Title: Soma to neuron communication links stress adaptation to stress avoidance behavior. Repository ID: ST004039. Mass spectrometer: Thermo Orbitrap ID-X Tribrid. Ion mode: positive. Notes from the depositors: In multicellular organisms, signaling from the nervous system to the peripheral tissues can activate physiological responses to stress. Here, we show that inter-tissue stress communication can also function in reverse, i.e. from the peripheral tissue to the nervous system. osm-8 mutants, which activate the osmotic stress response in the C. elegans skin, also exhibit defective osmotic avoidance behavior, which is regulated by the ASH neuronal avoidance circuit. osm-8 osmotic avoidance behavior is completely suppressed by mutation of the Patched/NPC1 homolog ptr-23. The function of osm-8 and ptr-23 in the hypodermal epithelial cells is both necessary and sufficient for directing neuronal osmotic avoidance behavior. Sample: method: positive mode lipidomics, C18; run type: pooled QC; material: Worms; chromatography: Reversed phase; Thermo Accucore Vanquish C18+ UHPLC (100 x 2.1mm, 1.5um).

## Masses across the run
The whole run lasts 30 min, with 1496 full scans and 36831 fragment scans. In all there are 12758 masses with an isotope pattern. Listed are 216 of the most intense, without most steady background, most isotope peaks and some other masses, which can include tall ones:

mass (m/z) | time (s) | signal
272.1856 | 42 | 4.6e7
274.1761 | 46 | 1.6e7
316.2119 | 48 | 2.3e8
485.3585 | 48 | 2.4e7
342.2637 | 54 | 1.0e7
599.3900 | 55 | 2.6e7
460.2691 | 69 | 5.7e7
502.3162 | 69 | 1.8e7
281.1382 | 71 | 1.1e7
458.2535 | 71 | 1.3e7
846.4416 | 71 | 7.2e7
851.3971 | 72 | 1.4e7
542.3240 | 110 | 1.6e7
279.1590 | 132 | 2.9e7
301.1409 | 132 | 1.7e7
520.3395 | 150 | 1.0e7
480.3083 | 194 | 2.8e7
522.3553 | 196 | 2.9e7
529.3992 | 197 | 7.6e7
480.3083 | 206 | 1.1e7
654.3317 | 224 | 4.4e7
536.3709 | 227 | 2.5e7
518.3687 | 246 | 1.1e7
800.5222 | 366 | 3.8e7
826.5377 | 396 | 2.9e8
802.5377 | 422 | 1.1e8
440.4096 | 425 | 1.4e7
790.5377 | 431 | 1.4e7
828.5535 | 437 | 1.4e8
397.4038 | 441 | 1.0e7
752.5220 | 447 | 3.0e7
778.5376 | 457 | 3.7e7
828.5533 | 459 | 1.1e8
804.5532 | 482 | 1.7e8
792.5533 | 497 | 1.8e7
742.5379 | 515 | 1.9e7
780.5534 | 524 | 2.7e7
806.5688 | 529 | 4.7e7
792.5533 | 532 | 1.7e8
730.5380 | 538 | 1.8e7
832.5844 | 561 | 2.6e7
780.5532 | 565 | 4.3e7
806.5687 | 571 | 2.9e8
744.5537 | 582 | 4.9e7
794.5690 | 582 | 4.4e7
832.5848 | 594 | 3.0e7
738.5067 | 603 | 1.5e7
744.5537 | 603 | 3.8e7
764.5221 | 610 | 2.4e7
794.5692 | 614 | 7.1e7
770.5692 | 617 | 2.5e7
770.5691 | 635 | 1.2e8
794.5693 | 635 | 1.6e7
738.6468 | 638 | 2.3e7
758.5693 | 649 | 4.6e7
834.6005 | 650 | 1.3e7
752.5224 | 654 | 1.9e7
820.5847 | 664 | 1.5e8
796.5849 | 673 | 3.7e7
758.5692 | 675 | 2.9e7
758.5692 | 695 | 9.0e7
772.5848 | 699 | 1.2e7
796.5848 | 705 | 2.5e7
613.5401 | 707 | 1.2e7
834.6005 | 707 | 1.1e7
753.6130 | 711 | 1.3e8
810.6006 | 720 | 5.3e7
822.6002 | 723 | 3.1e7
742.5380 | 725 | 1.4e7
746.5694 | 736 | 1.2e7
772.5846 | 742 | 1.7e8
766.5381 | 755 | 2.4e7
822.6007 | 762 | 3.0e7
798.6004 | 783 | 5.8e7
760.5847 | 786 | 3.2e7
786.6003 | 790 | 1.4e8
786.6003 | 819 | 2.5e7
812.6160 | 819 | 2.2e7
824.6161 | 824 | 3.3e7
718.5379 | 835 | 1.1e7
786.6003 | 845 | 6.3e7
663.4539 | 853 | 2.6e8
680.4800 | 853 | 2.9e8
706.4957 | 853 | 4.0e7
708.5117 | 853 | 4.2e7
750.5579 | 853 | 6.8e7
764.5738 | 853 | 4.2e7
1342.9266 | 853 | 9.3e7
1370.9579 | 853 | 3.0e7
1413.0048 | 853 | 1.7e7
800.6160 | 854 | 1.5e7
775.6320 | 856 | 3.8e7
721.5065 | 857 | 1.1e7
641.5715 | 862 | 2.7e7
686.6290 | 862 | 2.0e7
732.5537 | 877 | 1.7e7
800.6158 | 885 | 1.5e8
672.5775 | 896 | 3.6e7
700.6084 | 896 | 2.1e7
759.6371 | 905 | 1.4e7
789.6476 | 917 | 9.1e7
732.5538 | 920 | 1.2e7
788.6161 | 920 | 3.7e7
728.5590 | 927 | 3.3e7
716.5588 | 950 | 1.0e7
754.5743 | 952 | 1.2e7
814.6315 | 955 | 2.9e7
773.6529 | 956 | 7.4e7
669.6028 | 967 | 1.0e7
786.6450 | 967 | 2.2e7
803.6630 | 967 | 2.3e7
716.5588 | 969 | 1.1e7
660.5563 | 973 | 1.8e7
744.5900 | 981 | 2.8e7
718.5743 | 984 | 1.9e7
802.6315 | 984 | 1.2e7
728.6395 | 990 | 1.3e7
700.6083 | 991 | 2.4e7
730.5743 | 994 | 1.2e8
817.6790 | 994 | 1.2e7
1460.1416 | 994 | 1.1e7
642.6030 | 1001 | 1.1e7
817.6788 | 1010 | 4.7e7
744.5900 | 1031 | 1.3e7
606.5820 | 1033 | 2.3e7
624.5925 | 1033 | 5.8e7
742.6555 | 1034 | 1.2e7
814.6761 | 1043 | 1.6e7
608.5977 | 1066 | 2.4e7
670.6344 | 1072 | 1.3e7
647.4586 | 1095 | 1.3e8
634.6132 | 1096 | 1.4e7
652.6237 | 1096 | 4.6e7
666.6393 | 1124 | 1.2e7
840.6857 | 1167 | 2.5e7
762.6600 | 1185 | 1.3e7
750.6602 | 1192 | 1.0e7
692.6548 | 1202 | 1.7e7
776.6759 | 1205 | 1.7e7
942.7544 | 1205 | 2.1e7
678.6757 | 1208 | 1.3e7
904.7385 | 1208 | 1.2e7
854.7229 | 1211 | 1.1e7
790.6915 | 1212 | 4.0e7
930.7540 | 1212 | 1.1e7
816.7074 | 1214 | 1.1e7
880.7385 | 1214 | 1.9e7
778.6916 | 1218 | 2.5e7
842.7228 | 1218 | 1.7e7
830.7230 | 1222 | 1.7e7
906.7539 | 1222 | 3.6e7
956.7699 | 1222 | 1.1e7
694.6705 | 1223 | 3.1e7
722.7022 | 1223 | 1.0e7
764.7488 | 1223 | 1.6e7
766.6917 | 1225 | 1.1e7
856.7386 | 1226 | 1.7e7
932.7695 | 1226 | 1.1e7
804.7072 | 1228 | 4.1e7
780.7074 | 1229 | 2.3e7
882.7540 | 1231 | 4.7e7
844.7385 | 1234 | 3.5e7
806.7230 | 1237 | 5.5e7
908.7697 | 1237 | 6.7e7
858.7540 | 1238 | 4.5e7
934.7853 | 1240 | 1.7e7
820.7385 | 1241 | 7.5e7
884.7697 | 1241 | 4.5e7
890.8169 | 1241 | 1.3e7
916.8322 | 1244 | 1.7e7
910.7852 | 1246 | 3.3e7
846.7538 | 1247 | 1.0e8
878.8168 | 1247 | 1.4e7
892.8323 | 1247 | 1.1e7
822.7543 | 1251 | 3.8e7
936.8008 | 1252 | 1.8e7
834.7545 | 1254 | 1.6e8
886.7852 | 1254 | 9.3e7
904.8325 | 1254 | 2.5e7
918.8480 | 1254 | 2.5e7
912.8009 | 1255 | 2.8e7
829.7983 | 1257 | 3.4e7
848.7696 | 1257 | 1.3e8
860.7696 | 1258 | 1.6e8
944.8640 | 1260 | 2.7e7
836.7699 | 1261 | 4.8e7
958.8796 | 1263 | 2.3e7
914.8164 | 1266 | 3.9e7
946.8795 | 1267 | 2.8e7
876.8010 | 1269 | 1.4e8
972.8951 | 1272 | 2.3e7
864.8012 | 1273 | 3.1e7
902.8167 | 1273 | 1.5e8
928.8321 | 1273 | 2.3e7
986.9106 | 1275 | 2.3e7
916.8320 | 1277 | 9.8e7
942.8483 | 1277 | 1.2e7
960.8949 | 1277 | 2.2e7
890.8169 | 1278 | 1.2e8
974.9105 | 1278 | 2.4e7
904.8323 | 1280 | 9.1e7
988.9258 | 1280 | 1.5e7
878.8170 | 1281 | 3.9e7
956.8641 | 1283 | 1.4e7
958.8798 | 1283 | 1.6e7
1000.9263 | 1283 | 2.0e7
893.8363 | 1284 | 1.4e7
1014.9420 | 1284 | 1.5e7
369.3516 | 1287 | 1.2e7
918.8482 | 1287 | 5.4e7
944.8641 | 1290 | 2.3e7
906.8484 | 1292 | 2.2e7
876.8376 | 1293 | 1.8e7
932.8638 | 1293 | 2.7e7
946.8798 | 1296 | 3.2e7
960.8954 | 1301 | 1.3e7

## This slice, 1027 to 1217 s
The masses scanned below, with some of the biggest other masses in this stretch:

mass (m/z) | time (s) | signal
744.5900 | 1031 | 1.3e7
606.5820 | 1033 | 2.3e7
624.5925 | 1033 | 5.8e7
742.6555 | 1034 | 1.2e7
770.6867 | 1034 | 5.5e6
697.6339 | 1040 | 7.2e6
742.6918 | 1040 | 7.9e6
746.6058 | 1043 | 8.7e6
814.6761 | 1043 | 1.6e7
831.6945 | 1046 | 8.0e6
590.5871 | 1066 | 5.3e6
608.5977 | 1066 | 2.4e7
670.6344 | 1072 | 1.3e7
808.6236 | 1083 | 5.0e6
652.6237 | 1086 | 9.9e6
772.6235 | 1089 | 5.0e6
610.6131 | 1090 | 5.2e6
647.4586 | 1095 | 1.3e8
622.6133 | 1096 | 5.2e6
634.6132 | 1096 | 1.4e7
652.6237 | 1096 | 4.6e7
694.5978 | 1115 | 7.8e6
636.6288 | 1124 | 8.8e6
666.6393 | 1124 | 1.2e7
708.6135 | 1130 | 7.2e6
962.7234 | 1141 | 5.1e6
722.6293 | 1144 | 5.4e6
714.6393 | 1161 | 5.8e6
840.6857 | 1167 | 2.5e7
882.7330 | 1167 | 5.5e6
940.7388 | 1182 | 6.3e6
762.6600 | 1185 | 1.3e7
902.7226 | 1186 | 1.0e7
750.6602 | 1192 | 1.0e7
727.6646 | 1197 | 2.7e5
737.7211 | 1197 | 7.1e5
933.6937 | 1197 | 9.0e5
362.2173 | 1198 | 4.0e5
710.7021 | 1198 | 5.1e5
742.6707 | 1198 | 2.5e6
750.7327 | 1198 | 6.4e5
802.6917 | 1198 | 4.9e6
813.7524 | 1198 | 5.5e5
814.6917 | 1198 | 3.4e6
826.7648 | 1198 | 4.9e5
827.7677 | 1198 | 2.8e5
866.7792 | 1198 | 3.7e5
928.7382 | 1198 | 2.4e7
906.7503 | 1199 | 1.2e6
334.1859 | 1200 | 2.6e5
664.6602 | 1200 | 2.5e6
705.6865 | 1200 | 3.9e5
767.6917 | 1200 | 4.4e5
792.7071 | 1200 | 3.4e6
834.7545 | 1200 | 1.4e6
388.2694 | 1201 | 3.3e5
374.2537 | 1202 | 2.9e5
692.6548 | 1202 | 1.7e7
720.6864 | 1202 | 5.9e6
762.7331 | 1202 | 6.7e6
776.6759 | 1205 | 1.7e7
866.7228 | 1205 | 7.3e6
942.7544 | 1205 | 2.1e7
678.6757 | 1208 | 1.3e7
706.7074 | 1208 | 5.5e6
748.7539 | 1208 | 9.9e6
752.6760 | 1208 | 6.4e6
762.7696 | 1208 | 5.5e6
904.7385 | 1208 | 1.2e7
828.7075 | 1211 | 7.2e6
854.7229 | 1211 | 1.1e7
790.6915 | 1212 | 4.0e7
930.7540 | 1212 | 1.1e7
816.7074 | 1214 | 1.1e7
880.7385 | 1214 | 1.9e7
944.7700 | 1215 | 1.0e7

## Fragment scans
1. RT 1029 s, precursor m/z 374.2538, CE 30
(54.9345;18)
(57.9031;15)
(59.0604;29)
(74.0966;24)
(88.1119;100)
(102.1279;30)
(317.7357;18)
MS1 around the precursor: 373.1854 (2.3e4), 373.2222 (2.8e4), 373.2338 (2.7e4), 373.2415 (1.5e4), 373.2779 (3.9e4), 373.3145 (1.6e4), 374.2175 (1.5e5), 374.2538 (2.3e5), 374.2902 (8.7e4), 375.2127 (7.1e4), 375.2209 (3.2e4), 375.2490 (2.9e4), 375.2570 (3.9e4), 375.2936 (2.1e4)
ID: Ion formula probably C19H36NO6+. This scan alone may not settle the call. Confidence 0.88. The spectrum may be mixed.
Peaks:
- 102.1279 = C6H16N+
- 88.1119 = C5H14N+
- 74.0966 = C4H12N+

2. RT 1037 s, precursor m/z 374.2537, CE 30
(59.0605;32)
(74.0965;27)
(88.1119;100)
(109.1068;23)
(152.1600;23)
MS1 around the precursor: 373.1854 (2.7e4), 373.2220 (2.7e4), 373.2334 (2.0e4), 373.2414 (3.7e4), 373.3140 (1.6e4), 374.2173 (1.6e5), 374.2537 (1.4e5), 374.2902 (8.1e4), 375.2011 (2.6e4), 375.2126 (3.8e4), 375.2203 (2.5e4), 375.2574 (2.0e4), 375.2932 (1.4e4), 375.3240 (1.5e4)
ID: Ion formula probably C19H36NO6+. This scan alone may not settle the call. Confidence 0.88. The spectrum may be mixed.
Peaks:
- 88.1119 = C5H14N+
- 74.0965 = C4H12N+

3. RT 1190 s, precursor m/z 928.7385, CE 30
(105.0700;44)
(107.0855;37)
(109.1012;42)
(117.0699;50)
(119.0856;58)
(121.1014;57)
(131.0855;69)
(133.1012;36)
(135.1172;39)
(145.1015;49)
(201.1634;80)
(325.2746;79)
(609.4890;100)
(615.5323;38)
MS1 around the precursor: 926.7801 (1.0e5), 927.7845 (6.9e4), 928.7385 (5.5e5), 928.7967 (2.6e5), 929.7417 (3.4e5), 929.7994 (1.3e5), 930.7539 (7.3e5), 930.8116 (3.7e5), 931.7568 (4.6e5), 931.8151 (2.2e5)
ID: Composition C60H98NO6+; not identified further. Confidence 1.00. Class: Glycerolipids.
Peaks:
- 615.5323 = C40H71O4+
- 609.4890 = C43H63NO+•
- 201.1634 = C15H21+
- 145.1015 = C11H13+
- 135.1172 = C10H15+
- 133.1012 = C10H13+
- 131.0855 = C10H11+
- 121.1014 = C9H13+
- 119.0856 = C9H11+
- 117.0699 = C9H9+
- 109.1012 = C8H13+
- 107.0855 = C8H11+
- 105.0700 = C8H9+

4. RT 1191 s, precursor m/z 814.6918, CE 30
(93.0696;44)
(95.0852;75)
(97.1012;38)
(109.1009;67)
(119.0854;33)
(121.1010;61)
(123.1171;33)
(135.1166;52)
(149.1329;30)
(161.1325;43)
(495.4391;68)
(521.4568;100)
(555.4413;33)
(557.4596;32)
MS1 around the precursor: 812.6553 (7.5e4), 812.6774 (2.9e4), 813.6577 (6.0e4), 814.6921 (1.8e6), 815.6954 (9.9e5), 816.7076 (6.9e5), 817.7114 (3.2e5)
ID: Composition C51H92NO6+; not identified further. Confidence 1.00. Class: Glycerolipids.
Peaks:
- 555.4413 = C36H59O4+
- 521.4568 = C33H61O4+
- 495.4391 = C31H59O4+
- 161.1325 = C12H17+
- 149.1329 = C11H17+
- 135.1166 = C10H15+
- 123.1171 = C9H15+
- 121.1010 = C9H13+
- 119.0854 = C9H11+
- 109.1009 = C8H13+
- 97.1012 = C7H13+
- 95.0852 = C7H11+
- 93.0696 = C7H9+

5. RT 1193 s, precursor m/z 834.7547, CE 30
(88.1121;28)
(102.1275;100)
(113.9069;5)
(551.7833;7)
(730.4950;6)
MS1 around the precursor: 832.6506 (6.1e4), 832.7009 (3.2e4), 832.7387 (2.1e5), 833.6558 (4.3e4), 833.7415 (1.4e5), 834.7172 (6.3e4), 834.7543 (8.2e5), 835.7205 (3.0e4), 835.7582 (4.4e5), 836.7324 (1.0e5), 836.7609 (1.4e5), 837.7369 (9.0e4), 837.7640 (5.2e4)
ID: Composition C52H100NO6+; not identified further. Confidence 0.91.

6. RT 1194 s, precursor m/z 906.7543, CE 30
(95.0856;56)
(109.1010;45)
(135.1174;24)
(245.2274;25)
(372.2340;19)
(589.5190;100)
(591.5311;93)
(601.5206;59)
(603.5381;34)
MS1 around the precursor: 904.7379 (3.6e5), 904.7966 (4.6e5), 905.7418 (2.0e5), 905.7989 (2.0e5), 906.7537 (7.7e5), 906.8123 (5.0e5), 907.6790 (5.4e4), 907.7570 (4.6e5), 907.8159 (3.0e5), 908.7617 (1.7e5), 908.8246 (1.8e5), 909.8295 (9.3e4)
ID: Composition C58H100NO6+; not identified further. Confidence 0.93. Class: Glycerolipids.
Peaks:
- 603.5381 = C42H69NO+•
- 601.5206 = C42H67NO+•
- 589.5190 = C38H69O4+
- 135.1174 = C10H15+
- 109.1010 = C8H13+
- 95.0856 = C7H11+

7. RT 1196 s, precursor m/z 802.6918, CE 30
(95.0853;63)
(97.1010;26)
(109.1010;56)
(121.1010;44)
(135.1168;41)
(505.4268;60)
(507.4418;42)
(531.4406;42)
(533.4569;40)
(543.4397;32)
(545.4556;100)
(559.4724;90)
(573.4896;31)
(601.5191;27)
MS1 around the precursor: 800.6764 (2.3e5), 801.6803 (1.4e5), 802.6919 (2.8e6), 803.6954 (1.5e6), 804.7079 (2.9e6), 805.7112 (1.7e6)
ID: Level 3: TG 47:4 | C50H88O6 | [M+NH4]+.
Peaks:
- 601.5191 = C39H69O4+
- 559.4724 = C36H63O4+
- 545.4556 = C35H61O4+
- 543.4397 = C35H59O4+
- 533.4569 = C34H61O4+
- 531.4406 = C34H59O4+
- 135.1168 = C10H15+
- 121.1010 = C9H13+
- 109.1010 = C8H13+
- 97.1010 = C7H13+
- 95.0853 = C7H11+

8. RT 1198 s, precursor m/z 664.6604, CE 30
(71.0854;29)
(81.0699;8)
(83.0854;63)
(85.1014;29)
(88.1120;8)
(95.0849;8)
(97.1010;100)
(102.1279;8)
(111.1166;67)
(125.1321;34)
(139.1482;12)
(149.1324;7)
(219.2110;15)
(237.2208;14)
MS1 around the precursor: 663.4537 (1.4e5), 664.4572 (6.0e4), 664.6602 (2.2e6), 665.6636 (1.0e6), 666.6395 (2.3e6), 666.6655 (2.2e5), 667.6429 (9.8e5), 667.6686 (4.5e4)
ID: Ion formula probably C43H86NO3+. Confidence 0.80.
Peaks:
- 237.2208 = C16H29O+
- 219.2110 = C16H27+
- 149.1324 = C11H17+
- 139.1482 = C10H19+
- 125.1321 = C9H17+
- 111.1166 = C8H15+
- 97.1010 = C7H13+
- 95.0849 = C7H11+
- 85.1014 = C6H13+
- 83.0854 = C6H11+
- 81.0699 = C6H9+
- 71.0854 = C5H11+

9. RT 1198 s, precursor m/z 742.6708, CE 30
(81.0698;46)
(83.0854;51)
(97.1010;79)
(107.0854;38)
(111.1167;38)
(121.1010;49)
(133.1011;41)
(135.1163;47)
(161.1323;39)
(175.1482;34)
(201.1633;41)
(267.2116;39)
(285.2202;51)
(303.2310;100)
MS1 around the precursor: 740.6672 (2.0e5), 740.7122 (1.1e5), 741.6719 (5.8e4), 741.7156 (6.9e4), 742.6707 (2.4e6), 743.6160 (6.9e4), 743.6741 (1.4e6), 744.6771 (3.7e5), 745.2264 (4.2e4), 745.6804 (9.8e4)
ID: C48H88NO4+; most likely C48H84O4 as [M+NH4]+. No structure assigned. Confidence 0.87.
Peaks:
- 303.2310 = C20H31O2+
- 285.2202 = C20H29O+
- 201.1633 = C15H21+
- 175.1482 = C13H19+
- 161.1323 = C12H17+
- 135.1163 = C10H15+
- 133.1011 = C10H13+
- 121.1010 = C9H13+
- 111.1167 = C8H15+
- 107.0854 = C8H11+
- 97.1010 = C7H13+
- 83.0854 = C6H11+
- 81.0698 = C6H9+

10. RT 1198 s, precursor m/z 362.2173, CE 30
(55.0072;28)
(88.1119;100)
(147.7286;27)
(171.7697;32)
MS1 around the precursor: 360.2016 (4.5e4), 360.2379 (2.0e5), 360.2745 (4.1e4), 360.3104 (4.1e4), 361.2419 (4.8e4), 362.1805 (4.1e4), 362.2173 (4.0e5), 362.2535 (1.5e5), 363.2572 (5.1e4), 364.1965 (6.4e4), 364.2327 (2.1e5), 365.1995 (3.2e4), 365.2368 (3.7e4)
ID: Ion formula probably C17H32NO7+. This scan alone may not settle the call. Confidence 0.71.
Peaks:
- 88.1119 = C5H14N+

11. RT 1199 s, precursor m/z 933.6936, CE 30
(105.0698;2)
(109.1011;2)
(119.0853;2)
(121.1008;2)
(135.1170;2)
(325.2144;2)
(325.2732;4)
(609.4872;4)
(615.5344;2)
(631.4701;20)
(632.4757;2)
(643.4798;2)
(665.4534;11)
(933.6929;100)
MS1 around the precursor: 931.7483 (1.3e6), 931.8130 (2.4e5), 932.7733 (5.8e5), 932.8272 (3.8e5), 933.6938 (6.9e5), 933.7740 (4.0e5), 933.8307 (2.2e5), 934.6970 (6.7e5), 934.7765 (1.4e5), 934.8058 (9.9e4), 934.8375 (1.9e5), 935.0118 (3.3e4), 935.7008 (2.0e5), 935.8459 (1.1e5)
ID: Ion formula probably C60H94NaO6+.
Peaks:
- 933.6929 = C60H94NaO6+ precursor
- 615.5344 = C40H71O4+
- 609.4872 = C40H65O4+
- 325.2732 = C20H37O3+
- 135.1170 = C10H15+
- 121.1008 = C9H13+
- 119.0853 = C9H11+
- 109.1011 = C8H13+
- 105.0698 = C8H9+

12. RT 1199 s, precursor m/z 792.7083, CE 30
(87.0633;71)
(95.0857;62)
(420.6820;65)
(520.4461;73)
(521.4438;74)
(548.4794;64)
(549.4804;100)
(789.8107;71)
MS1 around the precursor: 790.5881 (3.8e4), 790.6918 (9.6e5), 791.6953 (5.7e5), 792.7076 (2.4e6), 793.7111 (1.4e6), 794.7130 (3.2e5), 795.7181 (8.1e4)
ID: Ion formula probably C49H94NO6+.

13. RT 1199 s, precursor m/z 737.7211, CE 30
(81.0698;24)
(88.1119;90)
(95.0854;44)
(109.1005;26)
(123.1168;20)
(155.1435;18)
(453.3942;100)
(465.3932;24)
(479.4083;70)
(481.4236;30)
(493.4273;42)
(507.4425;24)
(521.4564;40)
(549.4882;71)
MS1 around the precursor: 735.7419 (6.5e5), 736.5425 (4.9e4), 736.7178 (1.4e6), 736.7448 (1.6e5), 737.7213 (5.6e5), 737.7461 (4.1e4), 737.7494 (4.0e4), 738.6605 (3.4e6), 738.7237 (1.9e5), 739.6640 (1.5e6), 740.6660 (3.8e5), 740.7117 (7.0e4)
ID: Ion formula probably C47H94NO4+. What was isolated is the M+1 isotope of that ion. Confidence 0.80.

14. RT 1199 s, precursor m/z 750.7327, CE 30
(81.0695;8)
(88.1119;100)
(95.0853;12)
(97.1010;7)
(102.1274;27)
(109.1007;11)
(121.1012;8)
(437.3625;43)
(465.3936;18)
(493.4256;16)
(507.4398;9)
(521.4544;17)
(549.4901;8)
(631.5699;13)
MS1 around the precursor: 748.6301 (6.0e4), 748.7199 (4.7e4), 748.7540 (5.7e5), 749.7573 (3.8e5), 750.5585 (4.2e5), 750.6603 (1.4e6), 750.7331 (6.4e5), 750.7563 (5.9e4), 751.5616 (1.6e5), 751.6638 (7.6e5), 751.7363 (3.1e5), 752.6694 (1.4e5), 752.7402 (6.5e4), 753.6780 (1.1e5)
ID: Formula candidates: C48H96NO4+, score 0.58. Under C48H96NO4+: assigned product ions: 121.1012 C9H13+, 109.1007 C8H13+, 102.1274 C6H16N+, 97.1010 C7H13+, 95.0853 C7H11+, 88.1119 C5H14N+, 81.0695 C6H9+. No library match. The spectrum may be mixed.

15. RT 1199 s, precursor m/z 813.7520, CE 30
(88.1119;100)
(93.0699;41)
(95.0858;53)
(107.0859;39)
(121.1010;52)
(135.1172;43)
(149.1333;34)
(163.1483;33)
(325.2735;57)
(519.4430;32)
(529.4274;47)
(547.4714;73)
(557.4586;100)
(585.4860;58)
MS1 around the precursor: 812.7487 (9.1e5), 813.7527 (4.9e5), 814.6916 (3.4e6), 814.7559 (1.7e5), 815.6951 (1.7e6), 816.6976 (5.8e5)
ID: By mass alone: 163.1483 C12H19+, 121.1010 C9H13+, 95.0858 C7H11+, 93.0699 C7H9+, 88.1119 C5H14N+. Formula: undetermined. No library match.

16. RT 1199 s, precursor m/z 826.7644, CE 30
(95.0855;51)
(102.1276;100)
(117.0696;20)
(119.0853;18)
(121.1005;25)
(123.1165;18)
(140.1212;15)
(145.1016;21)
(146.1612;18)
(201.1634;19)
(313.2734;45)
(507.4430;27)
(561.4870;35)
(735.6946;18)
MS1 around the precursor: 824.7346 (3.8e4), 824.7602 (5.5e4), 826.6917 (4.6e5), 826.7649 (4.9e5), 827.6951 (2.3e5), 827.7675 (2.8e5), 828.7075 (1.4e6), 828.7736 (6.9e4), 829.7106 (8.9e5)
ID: By mass alone: 123.1165 C9H15+, 121.1005 C9H13+, 119.0853 C9H11+, 117.0696 C9H9+, 102.1276 C6H16N+, 95.0855 C7H11+. Formula: undetermined. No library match.

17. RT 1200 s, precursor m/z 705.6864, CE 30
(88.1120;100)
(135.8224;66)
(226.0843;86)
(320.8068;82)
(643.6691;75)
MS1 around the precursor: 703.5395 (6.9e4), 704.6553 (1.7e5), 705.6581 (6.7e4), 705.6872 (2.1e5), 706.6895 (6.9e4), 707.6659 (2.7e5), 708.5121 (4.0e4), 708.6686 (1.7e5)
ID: Ion formula probably C45H89N2O3+. Another ion of the same compound would help confirm this.

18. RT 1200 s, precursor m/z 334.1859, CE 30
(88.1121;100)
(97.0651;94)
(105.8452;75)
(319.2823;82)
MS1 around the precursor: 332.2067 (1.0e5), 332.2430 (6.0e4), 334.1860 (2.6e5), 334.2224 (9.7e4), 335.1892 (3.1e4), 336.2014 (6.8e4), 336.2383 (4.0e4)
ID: Ion formula probably C15H28NO7+. This scan alone may not settle the call. Confidence 0.88.
Peaks:
- 97.0651 = C6H9O+
- 88.1121 = C5H14N+

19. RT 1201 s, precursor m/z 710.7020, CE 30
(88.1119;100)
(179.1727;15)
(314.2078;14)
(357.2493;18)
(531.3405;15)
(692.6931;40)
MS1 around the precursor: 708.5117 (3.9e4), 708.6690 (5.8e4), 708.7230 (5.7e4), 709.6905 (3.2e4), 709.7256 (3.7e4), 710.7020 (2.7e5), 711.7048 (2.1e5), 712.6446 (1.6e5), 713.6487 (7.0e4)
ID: Ion formula probably C45H92NO4+.

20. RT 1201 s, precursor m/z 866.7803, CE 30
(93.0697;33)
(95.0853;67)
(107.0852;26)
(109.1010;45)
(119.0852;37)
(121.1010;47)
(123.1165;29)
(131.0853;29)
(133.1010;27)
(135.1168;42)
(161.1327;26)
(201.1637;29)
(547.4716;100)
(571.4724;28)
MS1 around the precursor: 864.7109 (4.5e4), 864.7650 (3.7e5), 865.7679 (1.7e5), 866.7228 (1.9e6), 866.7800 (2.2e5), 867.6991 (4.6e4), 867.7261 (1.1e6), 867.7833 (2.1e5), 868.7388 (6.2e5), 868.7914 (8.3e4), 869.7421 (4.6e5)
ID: By mass alone: 135.1168 C10H15+, 133.1010 C10H13+, 131.0853 C10H11+, 123.1165 C9H15+, 121.1010 C9H13+, 119.0852 C9H11+, 109.1010 C8H13+, 107.0852 C8H11+, 95.0853 C7H11+, 93.0697 C7H9+. Formula: undetermined. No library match. The spectrum may be mixed.

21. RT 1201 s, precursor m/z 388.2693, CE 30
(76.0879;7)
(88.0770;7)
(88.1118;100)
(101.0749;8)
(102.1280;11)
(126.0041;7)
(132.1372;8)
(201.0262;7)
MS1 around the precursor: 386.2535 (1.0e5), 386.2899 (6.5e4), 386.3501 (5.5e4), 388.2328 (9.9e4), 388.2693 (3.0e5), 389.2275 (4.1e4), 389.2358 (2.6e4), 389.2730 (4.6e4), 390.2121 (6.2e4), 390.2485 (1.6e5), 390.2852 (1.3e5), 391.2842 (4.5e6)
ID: Ion formula probably C20H38NO6+. This scan alone may not settle the call. Confidence 0.77.
Peaks:
- 132.1372 = C7H18NO+
- 126.0041 = CH4NO6+
- 102.1280 = C6H16N+
- 88.1118 = C5H14N+

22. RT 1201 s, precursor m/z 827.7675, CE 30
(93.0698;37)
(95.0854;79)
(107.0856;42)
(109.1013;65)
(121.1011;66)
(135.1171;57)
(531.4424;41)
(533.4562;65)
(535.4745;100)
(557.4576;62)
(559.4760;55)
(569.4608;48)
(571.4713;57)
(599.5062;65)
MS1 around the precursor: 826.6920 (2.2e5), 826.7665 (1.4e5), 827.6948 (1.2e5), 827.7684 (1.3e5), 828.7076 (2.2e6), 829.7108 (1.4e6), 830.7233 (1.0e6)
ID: By mass alone: 121.1011 C9H13+, 109.1013 C8H13+, 107.0856 C8H11+, 95.0854 C7H11+, 93.0698 C7H9+. Formula: undetermined. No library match.

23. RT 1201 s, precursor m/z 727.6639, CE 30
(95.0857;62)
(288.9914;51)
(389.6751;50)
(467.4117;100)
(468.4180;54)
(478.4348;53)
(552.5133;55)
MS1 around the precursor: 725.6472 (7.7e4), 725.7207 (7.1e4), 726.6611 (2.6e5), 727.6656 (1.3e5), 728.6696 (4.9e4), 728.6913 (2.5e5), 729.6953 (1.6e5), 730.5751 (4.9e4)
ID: Composition C44H88NO6+; not identified further. What was isolated is the M+1 isotope of that ion.

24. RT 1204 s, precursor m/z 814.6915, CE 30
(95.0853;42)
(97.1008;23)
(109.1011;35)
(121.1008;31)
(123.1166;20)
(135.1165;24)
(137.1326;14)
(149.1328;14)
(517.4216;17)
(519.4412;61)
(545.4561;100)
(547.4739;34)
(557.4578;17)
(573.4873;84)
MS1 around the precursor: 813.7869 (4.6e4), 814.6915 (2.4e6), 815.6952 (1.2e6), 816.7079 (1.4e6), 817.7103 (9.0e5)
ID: Lipid: TG 48:5 (C51H88O6, [M+NH4]+). Sum composition; the individual chains are not resolved.
Peaks:
- 573.4873 = C37H65O4+
- 545.4561 = C35H61O4+
- 519.4412 = C33H59O4+
- 149.1328 = C11H17+
- 137.1326 = C10H17+
- 135.1165 = C10H15+
- 123.1166 = C9H15+
- 121.1008 = C9H13+
- 109.1011 = C8H13+
- 97.1008 = C7H13+
- 95.0853 = C7H11+

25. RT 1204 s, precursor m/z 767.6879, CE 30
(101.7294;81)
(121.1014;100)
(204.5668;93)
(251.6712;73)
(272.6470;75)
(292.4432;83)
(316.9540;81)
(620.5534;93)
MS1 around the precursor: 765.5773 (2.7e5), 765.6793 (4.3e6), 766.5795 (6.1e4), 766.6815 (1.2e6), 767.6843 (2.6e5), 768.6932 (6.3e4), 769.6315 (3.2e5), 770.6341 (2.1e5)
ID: Composition C46H91N2O6+; not identified further. Another ion of the same compound would help confirm this. Much of the strong signal is not assigned to this ion.

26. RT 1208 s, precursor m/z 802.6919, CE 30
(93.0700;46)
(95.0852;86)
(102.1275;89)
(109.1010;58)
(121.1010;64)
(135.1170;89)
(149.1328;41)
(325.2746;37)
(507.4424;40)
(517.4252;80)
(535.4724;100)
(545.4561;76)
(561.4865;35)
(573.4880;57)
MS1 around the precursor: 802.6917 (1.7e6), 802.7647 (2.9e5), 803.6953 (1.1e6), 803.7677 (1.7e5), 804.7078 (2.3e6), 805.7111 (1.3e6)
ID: Formula only (level 4): ion C50H92NO6+; adduct uncertain.
Peaks:
- 573.4880 = C37H65O4+
- 561.4865 = C36H65O4+
- 545.4561 = C35H61O4+
- 535.4724 = C34H63O4+
- 517.4252 = C33H57O4+
- 149.1328 = C11H17+
- 135.1170 = C10H15+
- 121.1010 = C9H13+
- 109.1010 = C8H13+
- 102.1275 = C6H16N+
- 95.0852 = C7H11+
- 93.0700 = C7H9+

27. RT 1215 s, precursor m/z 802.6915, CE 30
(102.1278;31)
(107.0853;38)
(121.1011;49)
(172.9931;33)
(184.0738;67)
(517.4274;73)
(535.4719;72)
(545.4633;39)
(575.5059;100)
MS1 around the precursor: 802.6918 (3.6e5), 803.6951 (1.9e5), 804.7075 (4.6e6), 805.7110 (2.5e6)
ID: The ion is best explained as C50H92NO6+.
Peaks:
- 535.4719 = C34H63O4+
- 121.1011 = C9H13+
- 107.0853 = C8H11+
- 102.1278 = C6H16N+

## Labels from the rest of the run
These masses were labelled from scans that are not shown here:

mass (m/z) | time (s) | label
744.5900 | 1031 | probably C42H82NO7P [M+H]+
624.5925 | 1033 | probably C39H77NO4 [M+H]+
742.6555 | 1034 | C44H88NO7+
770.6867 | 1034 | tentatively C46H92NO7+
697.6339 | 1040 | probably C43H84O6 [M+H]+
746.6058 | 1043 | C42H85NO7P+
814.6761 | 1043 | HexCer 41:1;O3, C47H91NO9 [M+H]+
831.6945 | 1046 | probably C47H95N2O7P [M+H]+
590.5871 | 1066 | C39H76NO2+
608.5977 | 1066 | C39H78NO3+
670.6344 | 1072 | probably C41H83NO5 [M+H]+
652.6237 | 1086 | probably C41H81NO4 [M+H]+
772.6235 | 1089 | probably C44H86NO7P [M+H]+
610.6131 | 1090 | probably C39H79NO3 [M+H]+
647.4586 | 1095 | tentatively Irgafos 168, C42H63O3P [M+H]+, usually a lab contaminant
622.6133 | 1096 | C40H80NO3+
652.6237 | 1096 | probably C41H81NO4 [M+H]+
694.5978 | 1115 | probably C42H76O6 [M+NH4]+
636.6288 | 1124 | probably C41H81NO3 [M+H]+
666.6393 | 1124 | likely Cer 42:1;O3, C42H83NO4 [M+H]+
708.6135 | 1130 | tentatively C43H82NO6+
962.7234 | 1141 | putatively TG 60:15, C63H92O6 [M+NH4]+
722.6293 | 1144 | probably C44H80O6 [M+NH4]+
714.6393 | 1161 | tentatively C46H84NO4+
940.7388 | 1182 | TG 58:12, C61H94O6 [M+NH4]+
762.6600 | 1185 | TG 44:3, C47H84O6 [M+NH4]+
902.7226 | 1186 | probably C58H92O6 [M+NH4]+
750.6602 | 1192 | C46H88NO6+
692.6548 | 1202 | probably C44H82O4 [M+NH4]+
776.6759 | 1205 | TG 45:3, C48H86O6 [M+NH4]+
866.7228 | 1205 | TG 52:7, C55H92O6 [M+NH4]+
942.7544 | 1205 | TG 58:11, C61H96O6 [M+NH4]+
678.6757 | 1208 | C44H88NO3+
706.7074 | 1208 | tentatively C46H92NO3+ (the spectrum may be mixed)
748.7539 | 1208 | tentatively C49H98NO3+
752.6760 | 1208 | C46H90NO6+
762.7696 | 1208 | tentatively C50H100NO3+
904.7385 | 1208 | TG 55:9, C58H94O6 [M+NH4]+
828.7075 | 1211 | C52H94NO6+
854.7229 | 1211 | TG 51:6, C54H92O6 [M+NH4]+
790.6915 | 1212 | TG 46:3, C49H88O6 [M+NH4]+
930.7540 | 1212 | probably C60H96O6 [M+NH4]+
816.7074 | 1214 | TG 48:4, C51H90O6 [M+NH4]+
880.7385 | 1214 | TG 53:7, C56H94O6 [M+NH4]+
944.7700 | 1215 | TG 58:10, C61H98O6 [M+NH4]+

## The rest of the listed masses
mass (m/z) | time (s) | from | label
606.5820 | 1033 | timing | probably [M+H-H2O]+ of the molecule that gives 624.5925 (C39H77NO4)
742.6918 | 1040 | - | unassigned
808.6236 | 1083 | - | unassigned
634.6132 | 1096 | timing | probably [M+H-H2O]+ of the molecule that gives 652.6237 (C41H81NO4)
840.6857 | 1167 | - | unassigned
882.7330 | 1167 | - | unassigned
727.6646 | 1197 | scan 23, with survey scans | probably an isotope peak of 726.6611
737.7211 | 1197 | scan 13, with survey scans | probably an isotope peak of 736.7177
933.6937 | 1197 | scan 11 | tentatively C60H94NaO6+
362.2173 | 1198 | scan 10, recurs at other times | tentatively C17H32NO7+ (perhaps background, or a peak's tail)
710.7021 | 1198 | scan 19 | tentatively C45H92NO4+
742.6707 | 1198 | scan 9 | probably C48H84O4 [M+NH4]+
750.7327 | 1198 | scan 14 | unassigned
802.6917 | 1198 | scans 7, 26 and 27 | TG 47:4, C50H88O6 [M+NH4]+
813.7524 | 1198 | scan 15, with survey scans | probably an isotope peak of 812.7489
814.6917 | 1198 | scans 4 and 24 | TG 48:5, C51H88O6 [M+NH4]+
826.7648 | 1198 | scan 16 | unassigned
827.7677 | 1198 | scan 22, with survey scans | probably an isotope peak of 826.7648
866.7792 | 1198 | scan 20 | unassigned
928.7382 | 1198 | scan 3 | C60H98NO6+
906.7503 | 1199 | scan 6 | C58H100NO6+
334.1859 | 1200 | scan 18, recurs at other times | tentatively C15H28NO7+ (perhaps background, or a peak's tail)
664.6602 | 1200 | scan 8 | tentatively C43H86NO3+
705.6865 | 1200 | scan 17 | tentatively C45H89N2O3+
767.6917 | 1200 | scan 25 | probably C46H91N2O6+ (the spectrum may be mixed)
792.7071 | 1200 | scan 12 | tentatively C49H94NO6+
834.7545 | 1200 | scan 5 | C52H100NO6+
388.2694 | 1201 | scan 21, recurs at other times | tentatively C20H38NO6+ (perhaps background, or a peak's tail)
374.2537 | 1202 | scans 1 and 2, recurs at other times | tentatively C19H36NO6+ (the spectrum may be mixed) (perhaps background, or a peak's tail)
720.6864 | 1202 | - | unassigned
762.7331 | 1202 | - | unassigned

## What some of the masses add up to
- At 1033 s, 2 masses probably come from one molecule, C39H77NO4: 624.5925 [M+H]+ and 606.5820 [M+H-H2O]+.
- At 1096 s, 2 masses probably come from one molecule, C41H81NO4: 652.6237 [M+H]+ and 634.6132 [M+H-H2O]+.